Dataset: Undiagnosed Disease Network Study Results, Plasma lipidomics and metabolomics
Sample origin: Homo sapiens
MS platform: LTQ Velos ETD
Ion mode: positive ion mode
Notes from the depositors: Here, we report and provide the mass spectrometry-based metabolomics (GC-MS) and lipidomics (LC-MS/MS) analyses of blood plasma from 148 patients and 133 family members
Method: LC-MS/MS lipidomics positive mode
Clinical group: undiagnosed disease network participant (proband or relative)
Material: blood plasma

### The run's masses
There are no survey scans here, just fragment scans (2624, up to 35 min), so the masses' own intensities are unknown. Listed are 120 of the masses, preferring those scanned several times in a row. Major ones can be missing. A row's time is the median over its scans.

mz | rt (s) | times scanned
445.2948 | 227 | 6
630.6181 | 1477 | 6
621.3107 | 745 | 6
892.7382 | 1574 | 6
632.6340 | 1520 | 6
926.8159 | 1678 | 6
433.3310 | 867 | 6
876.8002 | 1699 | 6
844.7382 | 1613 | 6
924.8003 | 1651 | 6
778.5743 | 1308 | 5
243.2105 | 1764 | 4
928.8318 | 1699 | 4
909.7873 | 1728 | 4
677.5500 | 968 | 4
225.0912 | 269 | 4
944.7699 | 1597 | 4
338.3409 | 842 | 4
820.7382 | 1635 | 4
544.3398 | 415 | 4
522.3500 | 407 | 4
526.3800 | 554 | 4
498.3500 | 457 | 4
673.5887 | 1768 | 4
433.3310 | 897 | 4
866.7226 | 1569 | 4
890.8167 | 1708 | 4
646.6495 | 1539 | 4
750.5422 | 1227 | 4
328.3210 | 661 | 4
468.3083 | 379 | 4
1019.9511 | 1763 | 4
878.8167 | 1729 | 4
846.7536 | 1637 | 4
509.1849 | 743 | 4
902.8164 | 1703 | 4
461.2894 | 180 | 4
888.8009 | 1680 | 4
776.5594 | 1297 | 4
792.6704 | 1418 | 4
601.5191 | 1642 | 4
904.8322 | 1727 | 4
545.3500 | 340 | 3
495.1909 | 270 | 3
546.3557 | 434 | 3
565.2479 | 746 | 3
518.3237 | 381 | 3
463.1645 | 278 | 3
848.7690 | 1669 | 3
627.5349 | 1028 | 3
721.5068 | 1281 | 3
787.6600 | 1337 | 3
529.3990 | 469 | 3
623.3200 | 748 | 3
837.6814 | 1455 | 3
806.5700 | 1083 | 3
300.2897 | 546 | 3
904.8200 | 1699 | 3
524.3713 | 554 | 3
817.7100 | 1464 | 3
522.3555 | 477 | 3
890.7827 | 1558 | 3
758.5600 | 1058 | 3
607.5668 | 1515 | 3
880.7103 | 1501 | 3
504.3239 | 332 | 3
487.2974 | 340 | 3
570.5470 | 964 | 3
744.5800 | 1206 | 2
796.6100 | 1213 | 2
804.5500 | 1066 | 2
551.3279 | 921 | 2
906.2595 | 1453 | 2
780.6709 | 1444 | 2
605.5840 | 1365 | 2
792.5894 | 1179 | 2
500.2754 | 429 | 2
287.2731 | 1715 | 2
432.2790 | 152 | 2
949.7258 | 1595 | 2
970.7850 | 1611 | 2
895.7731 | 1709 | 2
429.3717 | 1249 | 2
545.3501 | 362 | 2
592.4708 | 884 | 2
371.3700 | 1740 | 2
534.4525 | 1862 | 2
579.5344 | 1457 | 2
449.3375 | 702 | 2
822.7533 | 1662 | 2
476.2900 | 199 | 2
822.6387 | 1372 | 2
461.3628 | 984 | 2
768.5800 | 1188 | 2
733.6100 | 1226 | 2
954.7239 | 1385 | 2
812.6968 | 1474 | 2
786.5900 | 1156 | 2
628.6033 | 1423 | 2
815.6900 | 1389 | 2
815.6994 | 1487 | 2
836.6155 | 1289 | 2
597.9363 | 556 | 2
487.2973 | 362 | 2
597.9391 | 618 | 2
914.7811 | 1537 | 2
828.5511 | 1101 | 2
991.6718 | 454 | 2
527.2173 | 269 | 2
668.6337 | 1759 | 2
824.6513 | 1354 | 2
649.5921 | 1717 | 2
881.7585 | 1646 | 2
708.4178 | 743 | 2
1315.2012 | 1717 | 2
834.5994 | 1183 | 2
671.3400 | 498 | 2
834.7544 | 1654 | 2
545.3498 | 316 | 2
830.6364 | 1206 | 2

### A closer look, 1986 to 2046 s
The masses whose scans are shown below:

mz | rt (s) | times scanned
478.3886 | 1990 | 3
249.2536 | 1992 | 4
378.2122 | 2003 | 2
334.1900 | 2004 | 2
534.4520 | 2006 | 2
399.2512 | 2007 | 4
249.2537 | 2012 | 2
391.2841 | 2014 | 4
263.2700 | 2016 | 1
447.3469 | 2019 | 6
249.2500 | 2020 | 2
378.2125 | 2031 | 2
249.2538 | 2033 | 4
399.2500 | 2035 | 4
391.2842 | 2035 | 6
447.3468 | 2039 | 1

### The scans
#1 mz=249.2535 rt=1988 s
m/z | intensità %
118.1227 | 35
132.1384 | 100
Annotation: Fragments with one fitting formula: 132.1384 C7H18NO+, 118.1227 C6H16NO+.

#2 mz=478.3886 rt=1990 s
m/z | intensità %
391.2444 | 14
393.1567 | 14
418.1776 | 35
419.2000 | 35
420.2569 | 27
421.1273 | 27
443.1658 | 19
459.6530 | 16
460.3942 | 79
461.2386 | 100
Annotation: Best ion formula, uncertain: C29H52NO4+.

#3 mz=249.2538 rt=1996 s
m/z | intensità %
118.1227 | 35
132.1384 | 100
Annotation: Fragments with one fitting formula: 132.1384 C7H18NO+, 118.1227 C6H16NO+.

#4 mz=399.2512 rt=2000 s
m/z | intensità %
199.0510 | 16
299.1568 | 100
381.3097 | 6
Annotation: The ion is C18H40O7P+. This scan alone may not settle the call. Some main peaks are unassigned, so the spectrum may be mixed.

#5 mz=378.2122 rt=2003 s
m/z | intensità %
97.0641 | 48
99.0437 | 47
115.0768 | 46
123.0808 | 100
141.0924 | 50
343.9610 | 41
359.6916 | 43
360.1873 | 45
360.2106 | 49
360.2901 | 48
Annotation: Best ion formula, uncertain: C17H32NO8+. This spectrum alone may not be enough to confirm it.

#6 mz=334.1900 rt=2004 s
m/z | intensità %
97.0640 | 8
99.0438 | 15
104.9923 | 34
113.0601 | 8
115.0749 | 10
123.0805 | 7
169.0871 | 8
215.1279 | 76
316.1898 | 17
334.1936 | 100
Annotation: Fragments with one fitting formula: 123.0805 C8H11O+, 113.0601 C6H9O2+, 99.0438 C5H7O2+.

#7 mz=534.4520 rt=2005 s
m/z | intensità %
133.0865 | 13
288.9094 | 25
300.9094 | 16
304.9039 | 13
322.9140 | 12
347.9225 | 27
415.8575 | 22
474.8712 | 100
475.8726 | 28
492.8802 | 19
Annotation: Best ion formula, uncertain: C33H60NO4+. This scan alone may not settle the call. Some main peaks are unassigned, so the spectrum may be mixed.

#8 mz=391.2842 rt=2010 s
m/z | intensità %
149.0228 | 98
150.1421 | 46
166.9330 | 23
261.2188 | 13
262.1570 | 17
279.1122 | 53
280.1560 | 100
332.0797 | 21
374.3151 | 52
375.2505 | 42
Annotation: Best ion formula, uncertain: C24H39O4+.

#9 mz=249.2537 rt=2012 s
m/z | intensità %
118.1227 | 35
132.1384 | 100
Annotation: Fragments with one fitting formula: 132.1384 C7H18NO+, 118.1227 C6H16NO+.

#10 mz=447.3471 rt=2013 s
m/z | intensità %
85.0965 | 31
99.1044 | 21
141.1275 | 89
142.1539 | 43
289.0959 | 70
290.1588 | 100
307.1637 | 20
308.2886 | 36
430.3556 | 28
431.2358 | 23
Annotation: Best ion formula, uncertain: C28H47O4+. Some main peaks are unassigned, so the spectrum may be mixed.

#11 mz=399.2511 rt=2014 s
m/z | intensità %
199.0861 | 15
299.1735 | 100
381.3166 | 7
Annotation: The ion is C18H40O7P+. This scan alone may not settle the call. Some main peaks are unassigned, so the spectrum may be mixed.

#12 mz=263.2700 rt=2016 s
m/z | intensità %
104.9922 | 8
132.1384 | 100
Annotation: Best ion formula, uncertain: C14H35N2O2+. (p = 0.74).
Assigned peaks: m/z 132.1384 C7H18NO+

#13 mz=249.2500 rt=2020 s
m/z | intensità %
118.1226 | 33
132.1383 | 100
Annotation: Unassigned.

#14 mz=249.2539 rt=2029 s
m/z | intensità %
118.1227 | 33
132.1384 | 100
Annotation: Fragments with one fitting formula: 132.1384 C7H18NO+, 118.1227 C6H16NO+.

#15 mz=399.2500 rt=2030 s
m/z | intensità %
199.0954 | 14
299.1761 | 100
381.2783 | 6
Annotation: Likely Tri(butoxyethyl)phosphate, CCCCOCCOP(=O)(OCCOCCCC)OCCOCCCC (C18H39O7P, [M+H]+). This scan alone may not settle the call. (p = 0.85).
Chance of each structure for C18H39O7P [M+H]+: Tri(butoxyethyl)phosphate, CCCCOCCOP(=O)(OCCOCCCC)OCCOCCCC 0.85 | none of these 0.15
Assigned peaks: m/z 299.1761 C16H28O3P+

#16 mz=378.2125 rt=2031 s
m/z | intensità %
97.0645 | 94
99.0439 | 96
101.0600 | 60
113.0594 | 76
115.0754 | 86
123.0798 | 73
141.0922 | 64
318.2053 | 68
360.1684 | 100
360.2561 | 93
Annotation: Best ion formula, uncertain: C17H32NO8+. This spectrum alone may not be enough to confirm it.

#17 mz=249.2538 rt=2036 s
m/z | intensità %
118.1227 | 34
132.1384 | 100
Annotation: Fragments with one fitting formula: 132.1384 C7H18NO+, 118.1227 C6H16NO+.

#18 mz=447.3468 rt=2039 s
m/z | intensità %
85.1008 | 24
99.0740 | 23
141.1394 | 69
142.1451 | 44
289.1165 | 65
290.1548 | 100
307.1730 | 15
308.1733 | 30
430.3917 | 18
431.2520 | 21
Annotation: Best ion formula, uncertain: C28H47O4+. This scan alone may not settle the call. Some main peaks are unassigned, so the spectrum may be mixed.

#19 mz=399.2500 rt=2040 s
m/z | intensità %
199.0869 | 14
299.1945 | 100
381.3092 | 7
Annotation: The ion is C18H40O7P+. This scan alone may not settle the call. Some main peaks are unassigned, so the spectrum may be mixed.

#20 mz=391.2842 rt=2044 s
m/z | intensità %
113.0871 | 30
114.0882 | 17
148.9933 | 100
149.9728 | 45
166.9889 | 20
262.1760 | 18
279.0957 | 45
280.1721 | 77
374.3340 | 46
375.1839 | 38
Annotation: The ion is C24H39O4+. This scan alone may not settle the call. Some main peaks are unassigned, so the spectrum may be mixed.

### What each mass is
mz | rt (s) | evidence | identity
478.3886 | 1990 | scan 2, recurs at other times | tentatively C29H52NO4+ (perhaps background, or a peak's tail)
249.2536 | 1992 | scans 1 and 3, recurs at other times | unassigned (perhaps background, or a peak's tail)
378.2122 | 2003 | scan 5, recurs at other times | tentatively C17H32NO8+ (perhaps background, or a peak's tail)
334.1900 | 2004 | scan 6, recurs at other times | unassigned (perhaps background, or a peak's tail)
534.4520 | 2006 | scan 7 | tentatively C33H60NO4+ (the spectrum may be mixed)
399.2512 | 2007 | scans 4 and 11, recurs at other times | probably C18H40O7P+ (the spectrum may be mixed) (perhaps background, or a peak's tail)
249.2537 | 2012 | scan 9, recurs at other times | unassigned (perhaps background, or a peak's tail)
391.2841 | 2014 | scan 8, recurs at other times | tentatively C24H39O4+ (perhaps background, or a peak's tail)
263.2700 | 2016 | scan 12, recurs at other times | tentatively C14H35N2O2+ (perhaps background, or a peak's tail)
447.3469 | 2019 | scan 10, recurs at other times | tentatively C28H47O4+ (the spectrum may be mixed) (perhaps background, or a peak's tail)
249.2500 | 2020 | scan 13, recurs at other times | unassigned (perhaps background, or a peak's tail)
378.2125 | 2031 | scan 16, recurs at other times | tentatively C17H32NO8+ (perhaps background, or a peak's tail)
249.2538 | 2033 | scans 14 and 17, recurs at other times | unassigned (perhaps background, or a peak's tail)
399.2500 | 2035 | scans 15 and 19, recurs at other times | likely Tri(butoxyethyl)phosphate, C18H39O7P [M+H]+, usually a lab contaminant (perhaps background, or a peak's tail)
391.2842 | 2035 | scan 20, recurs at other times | probably C24H39O4+ (the spectrum may be mixed) (perhaps background, or a peak's tail)
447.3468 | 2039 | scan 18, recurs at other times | tentatively C28H47O4+ (the spectrum may be mixed) (perhaps background, or a peak's tail)